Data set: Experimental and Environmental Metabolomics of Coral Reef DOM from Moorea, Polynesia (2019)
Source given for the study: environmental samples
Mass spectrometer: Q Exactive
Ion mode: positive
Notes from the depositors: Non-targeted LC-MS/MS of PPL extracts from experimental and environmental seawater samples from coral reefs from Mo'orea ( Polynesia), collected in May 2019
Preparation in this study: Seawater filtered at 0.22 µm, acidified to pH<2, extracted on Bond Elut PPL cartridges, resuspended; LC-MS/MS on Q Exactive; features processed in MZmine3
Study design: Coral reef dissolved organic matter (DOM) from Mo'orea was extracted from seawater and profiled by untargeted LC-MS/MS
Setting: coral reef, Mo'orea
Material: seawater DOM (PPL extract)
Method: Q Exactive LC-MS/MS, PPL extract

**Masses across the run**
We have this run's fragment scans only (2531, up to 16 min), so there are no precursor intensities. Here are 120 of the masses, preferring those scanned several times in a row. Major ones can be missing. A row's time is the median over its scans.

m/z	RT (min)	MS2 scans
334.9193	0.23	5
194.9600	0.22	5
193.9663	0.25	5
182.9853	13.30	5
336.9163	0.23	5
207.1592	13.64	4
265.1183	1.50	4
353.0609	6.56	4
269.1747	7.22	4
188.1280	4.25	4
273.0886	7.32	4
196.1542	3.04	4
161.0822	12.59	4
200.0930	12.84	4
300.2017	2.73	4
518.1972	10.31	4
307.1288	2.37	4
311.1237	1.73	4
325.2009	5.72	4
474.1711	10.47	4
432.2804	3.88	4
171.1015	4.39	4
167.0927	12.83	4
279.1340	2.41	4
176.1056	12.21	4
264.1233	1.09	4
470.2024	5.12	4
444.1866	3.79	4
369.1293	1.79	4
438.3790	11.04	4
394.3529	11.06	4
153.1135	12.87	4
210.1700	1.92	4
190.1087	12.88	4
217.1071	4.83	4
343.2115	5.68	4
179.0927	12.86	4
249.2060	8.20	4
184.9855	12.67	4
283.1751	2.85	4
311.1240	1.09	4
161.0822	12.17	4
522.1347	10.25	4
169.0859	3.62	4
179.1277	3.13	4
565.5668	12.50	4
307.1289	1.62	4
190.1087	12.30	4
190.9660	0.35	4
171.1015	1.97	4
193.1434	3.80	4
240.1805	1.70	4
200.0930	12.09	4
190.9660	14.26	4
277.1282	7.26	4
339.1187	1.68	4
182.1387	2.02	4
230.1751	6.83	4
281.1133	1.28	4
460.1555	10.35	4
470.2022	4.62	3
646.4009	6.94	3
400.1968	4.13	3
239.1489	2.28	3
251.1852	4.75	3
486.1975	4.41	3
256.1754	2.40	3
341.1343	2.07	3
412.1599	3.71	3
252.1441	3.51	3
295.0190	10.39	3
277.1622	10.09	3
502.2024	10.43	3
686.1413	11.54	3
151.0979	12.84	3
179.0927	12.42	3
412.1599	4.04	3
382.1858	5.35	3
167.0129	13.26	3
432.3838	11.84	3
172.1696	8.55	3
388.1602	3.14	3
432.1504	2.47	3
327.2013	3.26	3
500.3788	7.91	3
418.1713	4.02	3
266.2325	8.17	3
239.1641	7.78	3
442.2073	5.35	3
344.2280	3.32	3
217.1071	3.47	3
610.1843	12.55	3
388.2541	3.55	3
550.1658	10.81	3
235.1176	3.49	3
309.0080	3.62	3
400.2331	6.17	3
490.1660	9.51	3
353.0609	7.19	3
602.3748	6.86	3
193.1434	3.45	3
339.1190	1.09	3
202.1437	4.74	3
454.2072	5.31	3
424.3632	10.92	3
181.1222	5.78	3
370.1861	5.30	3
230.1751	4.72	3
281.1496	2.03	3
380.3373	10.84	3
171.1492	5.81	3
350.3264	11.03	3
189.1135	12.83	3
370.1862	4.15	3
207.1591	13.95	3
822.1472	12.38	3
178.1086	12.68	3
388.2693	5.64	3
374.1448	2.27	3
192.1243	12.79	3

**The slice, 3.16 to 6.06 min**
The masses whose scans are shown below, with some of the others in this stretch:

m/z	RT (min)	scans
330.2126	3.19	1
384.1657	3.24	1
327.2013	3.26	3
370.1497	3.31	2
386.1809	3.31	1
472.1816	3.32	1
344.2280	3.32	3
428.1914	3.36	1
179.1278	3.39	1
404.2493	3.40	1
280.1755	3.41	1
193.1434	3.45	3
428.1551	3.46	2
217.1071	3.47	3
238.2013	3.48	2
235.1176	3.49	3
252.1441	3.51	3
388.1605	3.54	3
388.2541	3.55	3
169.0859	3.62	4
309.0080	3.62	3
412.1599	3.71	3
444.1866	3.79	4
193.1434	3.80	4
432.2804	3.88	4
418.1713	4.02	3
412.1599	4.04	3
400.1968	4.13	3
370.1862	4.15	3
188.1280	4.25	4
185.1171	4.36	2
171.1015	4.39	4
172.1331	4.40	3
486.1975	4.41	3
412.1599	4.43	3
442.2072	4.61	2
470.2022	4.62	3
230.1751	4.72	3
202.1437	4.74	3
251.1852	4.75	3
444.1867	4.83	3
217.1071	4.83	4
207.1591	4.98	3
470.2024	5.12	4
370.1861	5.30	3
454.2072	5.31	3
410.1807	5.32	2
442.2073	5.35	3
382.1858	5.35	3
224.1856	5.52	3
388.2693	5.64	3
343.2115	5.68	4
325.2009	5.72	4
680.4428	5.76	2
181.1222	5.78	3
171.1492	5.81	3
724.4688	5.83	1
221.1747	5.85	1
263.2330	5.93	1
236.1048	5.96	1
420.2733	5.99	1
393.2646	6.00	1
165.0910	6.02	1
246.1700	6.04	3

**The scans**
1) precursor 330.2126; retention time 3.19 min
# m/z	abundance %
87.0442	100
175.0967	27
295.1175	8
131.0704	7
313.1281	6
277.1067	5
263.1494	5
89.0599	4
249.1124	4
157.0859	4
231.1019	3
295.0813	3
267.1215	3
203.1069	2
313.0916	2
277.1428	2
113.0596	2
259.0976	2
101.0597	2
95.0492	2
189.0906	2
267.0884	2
Ion C13H32NO8+, likely [M+NH4]+ of C13H28O8; structure open. This scan alone may not settle the call. Confidence 0.85.
Peak formulas, by exact mass:
- m/z 263.1494 C12H23O6+
- m/z 175.0967 C8H15O4+
- m/z 131.0704 C6H11O3+
- m/z 89.0599 C4H9O2+
- m/z 87.0442 C4H7O2+

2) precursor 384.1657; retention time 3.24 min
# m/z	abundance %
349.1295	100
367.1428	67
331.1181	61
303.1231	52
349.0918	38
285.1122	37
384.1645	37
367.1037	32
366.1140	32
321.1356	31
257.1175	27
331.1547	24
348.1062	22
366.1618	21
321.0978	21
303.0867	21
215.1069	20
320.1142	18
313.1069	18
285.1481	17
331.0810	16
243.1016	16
Ion C18H26NO8+, likely [M+NH4]+ of C18H22O8; structure open.

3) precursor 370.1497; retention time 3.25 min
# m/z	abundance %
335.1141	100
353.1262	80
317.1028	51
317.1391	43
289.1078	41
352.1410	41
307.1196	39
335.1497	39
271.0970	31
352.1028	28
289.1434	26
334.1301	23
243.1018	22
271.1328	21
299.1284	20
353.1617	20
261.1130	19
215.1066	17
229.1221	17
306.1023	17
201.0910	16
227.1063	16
Ion C17H24NO8+, likely [M+NH4]+ of C17H20O8; structure open.

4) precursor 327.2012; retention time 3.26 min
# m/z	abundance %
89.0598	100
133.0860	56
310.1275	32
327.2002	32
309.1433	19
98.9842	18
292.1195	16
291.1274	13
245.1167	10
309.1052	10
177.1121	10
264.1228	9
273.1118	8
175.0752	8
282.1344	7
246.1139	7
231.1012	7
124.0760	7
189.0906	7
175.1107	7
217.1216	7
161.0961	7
[M+H]+ of C14H30O8; best candidate, uncertain: heptaethylene glycol, OCCOCCOCCOCCOCCOCCOCCO. This scan alone may not settle the call. Confidence 0.58.
Structure candidates for C14H30O8 [M+H]+, most likely first:
- heptaethylene glycol, OCCOCCOCCOCCOCCOCCOCCO 0.58
- something else 0.42
Peak formulas, by exact mass:
- m/z 327.2002 C14H31O8+ (precursor)
- m/z 177.1121 C8H17O4+
- m/z 175.0752 C11H11O2+
- m/z 161.0961 C11H13O+
- m/z 133.0860 C6H13O3+
- m/z 89.0598 C4H9O2+

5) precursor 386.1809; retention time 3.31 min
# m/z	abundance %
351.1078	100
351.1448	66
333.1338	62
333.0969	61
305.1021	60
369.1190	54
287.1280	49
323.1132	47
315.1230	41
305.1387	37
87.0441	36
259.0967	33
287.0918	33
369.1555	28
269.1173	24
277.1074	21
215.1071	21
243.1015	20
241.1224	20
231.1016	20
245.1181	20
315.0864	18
Ion C18H28NO8+, likely [M+NH4]+ of C18H24O8; structure open. Confidence 0.99.
Peak formulas, by exact mass:
- m/z 369.1555 C18H25O8+ loss of NH3
- m/z 351.1448 C18H23O7+ loss of H2O + NH3
- m/z 333.1338 C18H21O6+ loss of 2 H2O + NH3
- m/z 323.1132 C16H19O7+
- m/z 315.1230 C18H19O5+
- m/z 305.1387 C17H21O5+
- m/z 305.1021 C16H17O6+
- m/z 287.1280 C17H19O4+
- m/z 287.0918 C16H15O5+
- m/z 277.1074 C15H17O5+
- m/z 269.1173 C17H17O3+
- m/z 259.0967 C15H15O4+
- m/z 245.1181 C15H17O3+
- m/z 243.1015 C15H15O3+
- m/z 241.1224 C16H17O2+
- m/z 87.0441 C4H7O2+

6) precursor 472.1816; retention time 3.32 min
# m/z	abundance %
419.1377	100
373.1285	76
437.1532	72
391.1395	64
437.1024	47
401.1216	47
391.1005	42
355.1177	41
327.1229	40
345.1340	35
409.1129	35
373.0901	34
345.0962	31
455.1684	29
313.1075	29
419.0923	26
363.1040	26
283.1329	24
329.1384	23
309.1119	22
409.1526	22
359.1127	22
Ion C21H30NO11+, likely [M+NH4]+ of C21H26O11; structure open. Confidence 0.91.
Peak formulas, by exact mass:
- m/z 409.1129 C19H21O10+
- m/z 391.1395 C20H23O8+
- m/z 373.1285 C20H21O7+
- m/z 359.1127 C19H19O7+
- m/z 355.1177 C20H19O6+
- m/z 345.1340 C19H21O6+
- m/z 345.0962 C18H17O7+
- m/z 329.1384 C19H21O5+
- m/z 327.1229 C19H19O5+
- m/z 313.1075 C18H17O5+
- m/z 309.1119 C19H17O4+
- m/z 283.1329 C18H19O3+

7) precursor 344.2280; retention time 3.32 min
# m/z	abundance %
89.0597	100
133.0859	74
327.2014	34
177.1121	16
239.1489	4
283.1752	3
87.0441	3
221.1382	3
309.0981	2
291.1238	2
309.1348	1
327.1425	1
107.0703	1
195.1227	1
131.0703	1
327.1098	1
Elutes with scan 4, and together they fit one molecule, C14H30O8, as [M+H]+ there and [M+NH4]+ here. heptaethylene glycol, OCCOCCOCCOCCOCCOCCOCCO; C14H30O8, [M+NH4]+. No standard was run. Confidence 0.96. Likely class: Organooxygen compounds.
Structure candidates for C14H30O8 [M+NH4]+, most likely first:
- heptaethylene glycol, OCCOCCOCCOCCOCCOCCOCCO 0.96
- something else 0.04
Peak formulas, by exact mass:
- m/z 327.2014 C14H31O8+ loss of NH3
- m/z 177.1121 C8H17O4+ (piece *CCOCCOCCOCCO)
- m/z 133.0859 C6H13O3+ (piece *CCOCCOCCO)
- m/z 89.0597 C4H9O2+ (piece *CCOCCO)

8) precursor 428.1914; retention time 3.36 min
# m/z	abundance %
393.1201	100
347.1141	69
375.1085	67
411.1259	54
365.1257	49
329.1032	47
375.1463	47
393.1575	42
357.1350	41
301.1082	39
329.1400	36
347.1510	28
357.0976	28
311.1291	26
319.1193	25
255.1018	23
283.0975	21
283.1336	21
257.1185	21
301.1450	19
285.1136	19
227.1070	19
Ion C20H30NO9+, likely [M+NH4]+ of C20H26O9; structure open.

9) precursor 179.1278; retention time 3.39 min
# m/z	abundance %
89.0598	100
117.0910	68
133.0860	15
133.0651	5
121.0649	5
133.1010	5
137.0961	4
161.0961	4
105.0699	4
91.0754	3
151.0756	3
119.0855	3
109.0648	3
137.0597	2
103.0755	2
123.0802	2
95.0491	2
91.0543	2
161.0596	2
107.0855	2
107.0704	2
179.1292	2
[M+H]+ of C8H18O4; a weak lead is 2-[2-(2-Ethoxyethoxy)ethoxy]ethanol, CCOCCOCCOCCO or something close to it. Confidence 0.56. Likely class: Organooxygen compounds.
Structure candidates for C8H18O4 [M+H]+, most likely first:
- 2-[2-(2-Ethoxyethoxy)ethoxy]ethanol, CCOCCOCCOCCO 0.28
- something else 0.72
Peak formulas, by exact mass:
- m/z 179.1292 C8H19O4+ (precursor)
- m/z 133.0860 C6H13O3+ loss of C2H6O
- m/z 117.0910 C6H13O2+ loss of C2H6O2
- m/z 89.0598 C4H9O2+ loss of C4H10O2

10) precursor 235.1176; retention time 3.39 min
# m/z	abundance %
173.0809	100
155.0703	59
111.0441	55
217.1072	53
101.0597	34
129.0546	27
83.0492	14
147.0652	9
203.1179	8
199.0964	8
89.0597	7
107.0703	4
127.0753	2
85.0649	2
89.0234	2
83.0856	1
[M+H]+ of C10H18O6; best candidate, uncertain: 6-[2-(2-hydroxyethoxy)ethoxy]-6-oxohexanoic acid, O=C(O)CCCCC(=O)OCCOCCO. Confidence 0.53. Likely class: Hydroxy acids and derivatives.
Structure candidates for C10H18O6 [M+H]+, most likely first:
- 6-[2-(2-hydroxyethoxy)ethoxy]-6-oxohexanoic acid, O=C(O)CCCCC(=O)OCCOCCO 0.53
- bis(2-hydroxyethyl) hexanedioate, O=C(CCCCC(=O)OCCO)OCCO 0.18
- something else 0.29
Peak formulas, by exact mass:
- m/z 217.1072 C10H17O5+ loss of H2O
- m/z 199.0964 C10H15O4+ loss of 2 H2O
- m/z 173.0809 C8H13O4+ loss of C2H6O2
- m/z 155.0703 C8H11O3+
- m/z 147.0652 C6H11O4+ loss of C4H8O2
- m/z 129.0546 C6H9O3+
- m/z 111.0441 C6H7O2+
- m/z 107.0703 C4H11O3+
- m/z 101.0597 C5H9O2+
- m/z 89.0597 C4H9O2+
- m/z 83.0492 C5H7O+

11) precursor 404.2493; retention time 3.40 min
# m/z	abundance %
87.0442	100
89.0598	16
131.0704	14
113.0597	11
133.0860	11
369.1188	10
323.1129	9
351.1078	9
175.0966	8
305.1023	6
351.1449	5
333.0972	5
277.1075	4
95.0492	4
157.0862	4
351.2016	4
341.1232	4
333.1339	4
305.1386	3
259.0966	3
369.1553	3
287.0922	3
Tentative composition C16H38NO10+. This ion alone may not settle the call. Confidence 0.88.
Peak formulas, by exact mass:
- m/z 351.2016 C16H31O8+ loss of 2 H2O + NH3
- m/z 175.0966 C8H15O4+
- m/z 157.0862 C8H13O3+
- m/z 133.0860 C6H13O3+
- m/z 131.0704 C6H11O3+
- m/z 113.0597 C6H9O2+
- m/z 95.0492 C6H7O+
- m/z 89.0598 C4H9O2+
- m/z 87.0442 C4H7O2+

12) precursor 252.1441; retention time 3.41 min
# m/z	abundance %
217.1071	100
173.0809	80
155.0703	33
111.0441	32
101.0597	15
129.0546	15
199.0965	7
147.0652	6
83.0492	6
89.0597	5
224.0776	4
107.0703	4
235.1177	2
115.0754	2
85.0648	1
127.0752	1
Appears at about the same time as scan 10, and the two masses fit one molecule, C10H18O6, as [M+H]+ there and [M+NH4]+ here. [M+NH4]+ of C10H18O6; best candidate, uncertain: 6-[2-(2-hydroxyethoxy)ethoxy]-6-oxohexanoic acid, O=C(O)CCCCC(=O)OCCOCCO. Confidence 0.64.
Structure candidates for C10H18O6 [M+NH4]+, most likely first:
- 6-[2-(2-hydroxyethoxy)ethoxy]-6-oxohexanoic acid, O=C(O)CCCCC(=O)OCCOCCO 0.64
- bis(2-hydroxyethyl) hexanedioate, O=C(CCCCC(=O)OCCO)OCCO 0.15
- something else 0.21
Peak formulas, by exact mass:
- m/z 217.1071 C10H17O5+ loss of H2O + NH3
- m/z 199.0965 C10H15O4+ loss of 2 H2O + NH3
- m/z 173.0809 C8H13O4+
- m/z 155.0703 C8H11O3+
- m/z 147.0652 C6H11O4+
- m/z 129.0546 C6H9O3+
- m/z 111.0441 C6H7O2+
- m/z 107.0703 C4H11O3+
- m/z 101.0597 C5H9O2+
- m/z 89.0597 C4H9O2+
- m/z 83.0492 C5H7O+

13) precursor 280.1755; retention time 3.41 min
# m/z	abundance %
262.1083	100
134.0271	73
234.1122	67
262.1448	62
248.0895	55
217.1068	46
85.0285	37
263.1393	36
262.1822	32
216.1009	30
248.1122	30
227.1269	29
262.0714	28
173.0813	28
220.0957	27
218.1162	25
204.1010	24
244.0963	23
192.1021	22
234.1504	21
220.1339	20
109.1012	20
Composition C12H26NO6+; not identified further. This scan alone may not settle the call.

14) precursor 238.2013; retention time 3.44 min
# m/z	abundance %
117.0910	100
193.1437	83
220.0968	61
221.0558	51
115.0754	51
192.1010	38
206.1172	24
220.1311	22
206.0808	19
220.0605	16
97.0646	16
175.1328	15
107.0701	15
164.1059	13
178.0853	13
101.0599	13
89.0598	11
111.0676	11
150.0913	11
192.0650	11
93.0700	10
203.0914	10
Ion C11H28NO4+, likely [M+NH4]+ of C11H24O4; structure open. Confidence 0.77.
Peak formulas, by exact mass:
- m/z 193.1437 C9H21O4+ loss of C2H7N
- m/z 175.1328 C9H19O3+
- m/z 117.0910 C6H13O2+
- m/z 115.0754 C6H11O2+
- m/z 107.0701 C4H11O3+
- m/z 101.0599 C5H9O2+
- m/z 97.0646 C6H9O+
- m/z 93.0700 C7H9+
- m/z 89.0598 C4H9O2+

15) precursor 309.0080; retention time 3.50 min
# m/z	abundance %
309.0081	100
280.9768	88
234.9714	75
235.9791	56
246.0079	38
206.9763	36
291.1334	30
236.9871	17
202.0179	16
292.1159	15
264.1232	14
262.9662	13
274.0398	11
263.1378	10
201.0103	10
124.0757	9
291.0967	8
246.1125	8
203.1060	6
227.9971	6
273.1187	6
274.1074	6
Probably not a sample metabolite as such: iron adduct ion, FeC15H11NO3+. Confidence 0.60.

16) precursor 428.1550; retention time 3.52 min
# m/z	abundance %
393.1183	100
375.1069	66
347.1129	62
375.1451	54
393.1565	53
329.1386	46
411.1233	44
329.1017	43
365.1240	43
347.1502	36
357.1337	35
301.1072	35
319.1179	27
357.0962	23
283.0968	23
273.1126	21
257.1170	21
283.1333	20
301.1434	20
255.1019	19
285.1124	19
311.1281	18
Ion C19H26NO10+, likely [M+NH4]+ of C19H22O10; structure open. Confidence 0.90.
Peak formulas, by exact mass:
- m/z 393.1183 C19H21O9+ loss of H2O + NH3
- m/z 375.1069 C19H19O8+ loss of 2 H2O + NH3
- m/z 365.1240 C18H21O8+ loss of CH5NO2
- m/z 357.0962 C19H17O7+
- m/z 347.1129 C18H19O7+
- m/z 329.1017 C18H17O6+
- m/z 319.1179 C17H19O6+
- m/z 301.1434 C18H21O4+
- m/z 301.1072 C17H17O5+
- m/z 285.1124 C17H17O4+
- m/z 283.1333 C18H19O3+
- m/z 283.0968 C17H15O4+
- m/z 273.1126 C16H17O4+
- m/z 257.1170 C16H17O3+
- m/z 255.1019 C16H15O3+

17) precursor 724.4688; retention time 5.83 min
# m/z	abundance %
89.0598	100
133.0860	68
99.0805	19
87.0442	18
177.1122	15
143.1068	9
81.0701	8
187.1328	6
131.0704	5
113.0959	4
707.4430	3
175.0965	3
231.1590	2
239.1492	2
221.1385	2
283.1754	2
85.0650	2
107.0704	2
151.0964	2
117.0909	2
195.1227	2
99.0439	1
Tentative composition C32H70NO16+. Confidence 0.59.
Structure candidates for C32H66O16 [M+NH4]+, most likely first:
- OCCOCCOCCOCCOCCOCCOCCOCCCCOCCOCCOCCOCCOCCOCCOCCO (in silico) 0.11
- CCOCCOCCOCCOCCOCCOCCOCCOCCOCCOCCOCCOCCOCCOCCOCCO 0.04
- something else 0.85
Peak formulas, by exact mass:
- m/z 187.1328 C10H19O3+
- m/z 177.1122 C8H17O4+
- m/z 143.1068 C8H15O2+
- m/z 133.0860 C6H13O3+
- m/z 131.0704 C6H11O3+
- m/z 99.0805 C6H11O+
- m/z 89.0598 C4H9O2+
- m/z 87.0442 C4H7O2+
- m/z 81.0701 C6H9+

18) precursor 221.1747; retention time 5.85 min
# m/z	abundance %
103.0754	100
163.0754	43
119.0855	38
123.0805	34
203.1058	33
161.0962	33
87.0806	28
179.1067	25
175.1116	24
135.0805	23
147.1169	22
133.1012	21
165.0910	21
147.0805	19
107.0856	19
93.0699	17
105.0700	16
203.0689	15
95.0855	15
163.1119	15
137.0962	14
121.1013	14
Ion C11H25O4+, likely [M+H]+ of C11H24O4; structure open. Confidence 0.86.
Peak formulas, by exact mass:
- m/z 137.0962 C9H13O+
- m/z 133.1012 C10H13+
- m/z 123.0805 C8H11O+
- m/z 121.1013 C9H13+
- m/z 119.0855 C9H11+
- m/z 107.0856 C8H11+
- m/z 105.0700 C8H9+
- m/z 103.0754 C5H11O2+
- m/z 95.0855 C7H11+
- m/z 93.0699 C7H9+
- m/z 87.0806 C5H11O+

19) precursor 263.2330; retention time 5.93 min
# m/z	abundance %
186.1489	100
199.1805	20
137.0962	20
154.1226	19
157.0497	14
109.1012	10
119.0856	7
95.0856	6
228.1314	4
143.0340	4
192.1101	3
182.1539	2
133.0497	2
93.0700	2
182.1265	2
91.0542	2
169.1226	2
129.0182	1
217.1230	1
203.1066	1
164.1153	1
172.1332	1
Formula candidates: C13H31N2O3+ 0.19. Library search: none.

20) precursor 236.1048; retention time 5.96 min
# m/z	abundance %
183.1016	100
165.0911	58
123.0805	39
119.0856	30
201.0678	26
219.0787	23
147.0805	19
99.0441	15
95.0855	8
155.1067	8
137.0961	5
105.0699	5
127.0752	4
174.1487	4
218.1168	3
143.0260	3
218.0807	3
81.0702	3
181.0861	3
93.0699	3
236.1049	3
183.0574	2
Composition C10H19ClNO3+; not identified further. Confidence 0.97.
Peak formulas, by exact mass:
- m/z 236.1049 C10H19ClNO3+ (precursor)
- m/z 219.0787 C10H16ClO3+ loss of NH3
- m/z 201.0678 C10H14ClO2+ loss of H2O + NH3
- m/z 155.1067 C9H15O2+ loss of CH4ClNO
- m/z 137.0961 C9H13O+
- m/z 123.0805 C8H11O+
- m/z 119.0856 C9H11+
- m/z 105.0699 C8H9+
- m/z 99.0441 C5H7O2+
- m/z 95.0855 C7H11+

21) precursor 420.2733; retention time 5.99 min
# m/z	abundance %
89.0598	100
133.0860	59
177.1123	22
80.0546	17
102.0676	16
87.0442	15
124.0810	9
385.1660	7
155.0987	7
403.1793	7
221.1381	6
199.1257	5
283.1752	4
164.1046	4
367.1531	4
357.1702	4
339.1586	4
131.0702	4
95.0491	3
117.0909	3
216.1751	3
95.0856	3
By mass alone: 133.0860 C6H13O3+, 89.0598 C4H9O2+, 87.0442 C4H7O2+. Formula candidates: C24H38NO5+ 0.12. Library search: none.

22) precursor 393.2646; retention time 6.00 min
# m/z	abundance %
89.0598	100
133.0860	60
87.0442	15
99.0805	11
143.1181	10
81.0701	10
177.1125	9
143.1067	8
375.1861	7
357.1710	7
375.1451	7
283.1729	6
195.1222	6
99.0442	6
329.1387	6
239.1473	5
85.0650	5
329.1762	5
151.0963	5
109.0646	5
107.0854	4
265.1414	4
Tentative composition C23H37O5+. Confidence 0.70.
Peak formulas, by exact mass:
- m/z 195.1222 C8H19O5+
- m/z 151.0963 C6H15O4+
- m/z 143.1067 C8H15O2+
- m/z 109.0646 C7H9O+
- m/z 107.0854 C8H11+
- m/z 99.0805 C6H11O+
- m/z 99.0442 C5H7O2+
- m/z 87.0442 C4H7O2+
- m/z 85.0650 C5H9O+
- m/z 81.0701 C6H9+

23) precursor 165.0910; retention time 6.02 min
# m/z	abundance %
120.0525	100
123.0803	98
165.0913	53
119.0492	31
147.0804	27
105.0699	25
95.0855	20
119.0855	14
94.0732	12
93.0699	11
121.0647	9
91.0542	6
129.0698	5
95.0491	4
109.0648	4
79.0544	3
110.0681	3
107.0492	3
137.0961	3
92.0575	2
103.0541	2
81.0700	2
Composition C10H13O2+; not identified further. May be an in-source fragment. Confidence 1.00.
Peak formulas, by exact mass:
- m/z 165.0913 C10H13O2+ (precursor)
- m/z 147.0804 C10H11O+ loss of H2O
- m/z 129.0698 C10H9+ loss of 2 H2O
- m/z 123.0803 C8H11O+ loss of C2H2O
- m/z 121.0647 C8H9O+ loss of C2H4O
- m/z 119.0855 C9H11+ loss of CH2O2
- m/z 119.0492 C8H7O+ loss of C2H6O
- m/z 105.0699 C8H9+ loss of C2H4O2
- m/z 95.0855 C7H11+ loss of C3H2O2
- m/z 95.0491 C6H7O+ loss of C4H6O
- m/z 93.0699 C7H9+ loss of C3H4O2
- m/z 91.0542 C7H7+ loss of C3H6O2

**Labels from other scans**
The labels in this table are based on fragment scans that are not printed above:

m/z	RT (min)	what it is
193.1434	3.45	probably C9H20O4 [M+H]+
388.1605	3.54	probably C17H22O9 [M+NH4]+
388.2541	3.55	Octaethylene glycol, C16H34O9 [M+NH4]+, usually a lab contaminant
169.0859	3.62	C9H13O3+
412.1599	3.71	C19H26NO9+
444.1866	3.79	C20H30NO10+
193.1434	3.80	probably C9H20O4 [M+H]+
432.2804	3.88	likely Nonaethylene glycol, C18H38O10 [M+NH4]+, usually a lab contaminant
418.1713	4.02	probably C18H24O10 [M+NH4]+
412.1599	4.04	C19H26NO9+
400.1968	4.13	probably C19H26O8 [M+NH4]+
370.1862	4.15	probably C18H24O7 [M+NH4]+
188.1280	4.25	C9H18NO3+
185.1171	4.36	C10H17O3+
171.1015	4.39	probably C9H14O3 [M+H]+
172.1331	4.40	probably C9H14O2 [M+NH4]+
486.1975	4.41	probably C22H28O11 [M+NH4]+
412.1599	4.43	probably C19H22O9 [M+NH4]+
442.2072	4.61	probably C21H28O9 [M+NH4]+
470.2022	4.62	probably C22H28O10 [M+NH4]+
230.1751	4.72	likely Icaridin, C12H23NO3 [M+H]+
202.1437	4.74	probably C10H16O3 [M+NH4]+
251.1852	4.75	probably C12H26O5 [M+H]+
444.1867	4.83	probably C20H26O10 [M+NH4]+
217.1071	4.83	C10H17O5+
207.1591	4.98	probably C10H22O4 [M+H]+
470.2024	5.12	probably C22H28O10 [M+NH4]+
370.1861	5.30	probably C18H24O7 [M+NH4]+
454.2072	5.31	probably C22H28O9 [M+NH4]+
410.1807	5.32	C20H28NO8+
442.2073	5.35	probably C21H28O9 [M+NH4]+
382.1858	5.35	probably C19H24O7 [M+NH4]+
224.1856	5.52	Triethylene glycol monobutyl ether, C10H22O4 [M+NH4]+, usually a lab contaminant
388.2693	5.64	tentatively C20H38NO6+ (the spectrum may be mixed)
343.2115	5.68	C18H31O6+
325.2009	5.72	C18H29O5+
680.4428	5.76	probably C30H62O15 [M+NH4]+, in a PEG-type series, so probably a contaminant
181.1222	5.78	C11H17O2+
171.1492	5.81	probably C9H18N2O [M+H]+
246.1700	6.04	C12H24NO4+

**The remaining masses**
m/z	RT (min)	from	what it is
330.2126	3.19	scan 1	probably C13H28O8 [M+NH4]+
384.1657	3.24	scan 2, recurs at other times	probably C18H22O8 [M+NH4]+ (perhaps background, or a peak's tail)
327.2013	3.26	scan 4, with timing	probably [M+H]+ of the molecule that gives 344.2280 (heptaethylene glycol), usually a lab contaminant
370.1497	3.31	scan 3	probably C17H20O8 [M+NH4]+
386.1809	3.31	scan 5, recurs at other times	probably C18H24O8 [M+NH4]+ (perhaps background, or a peak's tail)
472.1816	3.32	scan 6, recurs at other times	probably C21H26O11 [M+NH4]+ (perhaps background, or a peak's tail)
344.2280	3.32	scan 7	heptaethylene glycol, C14H30O8 [M+NH4]+, usually a lab contaminant
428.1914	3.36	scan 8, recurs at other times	probably C20H26O9 [M+NH4]+ (perhaps background, or a peak's tail)
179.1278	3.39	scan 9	tentatively 2-[2-(2-Ethoxyethoxy)ethoxy]ethanol or an isomer, C8H18O4 [M+H]+, usually a lab contaminant
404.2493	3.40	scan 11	tentatively C16H38NO10+
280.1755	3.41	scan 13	probably C12H26NO6+
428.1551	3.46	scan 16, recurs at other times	probably C19H22O10 [M+NH4]+ (perhaps background, or a peak's tail)
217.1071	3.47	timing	probably [M+H-H2O]+ of the molecule that gives 235.1176 (C10H18O6), usually a lab contaminant
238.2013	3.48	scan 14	probably C11H24O4 [M+NH4]+
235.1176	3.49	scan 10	tentatively 6-[2-(2-hydroxyethoxy)ethoxy]-6-oxohexanoic acid, C10H18O6 [M+H]+, usually a lab contaminant
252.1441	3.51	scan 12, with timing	probably [M+NH4]+ of the molecule that gives 235.1176 (C10H18O6), usually a lab contaminant
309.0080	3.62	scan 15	probably an iron adduct ion
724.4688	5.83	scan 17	tentatively C32H70NO16+, in a PEG-type series, so probably a contaminant
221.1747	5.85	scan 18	probably C11H24O4 [M+H]+
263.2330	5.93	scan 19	unlabelled
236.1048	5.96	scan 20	C10H19ClNO3+
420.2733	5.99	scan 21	unlabelled
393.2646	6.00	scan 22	tentatively C23H37O5+
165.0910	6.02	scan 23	C10H13O2+

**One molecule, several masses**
- At 3.32 min, 2 masses probably come from one molecule, heptaethylene glycol (C14H30O8), usually a lab contaminant: 344.2280 [M+NH4]+ and 327.2013 [M+H]+.
- At 3.49 min, 3 masses probably come from one molecule, tentatively 6-[2-(2-hydroxyethoxy)ethoxy]-6-oxohexanoic acid (C10H18O6), usually a lab contaminant: 235.1176 [M+H]+, 252.1441 [M+NH4]+ and 217.1071 [M+H-H2O]+.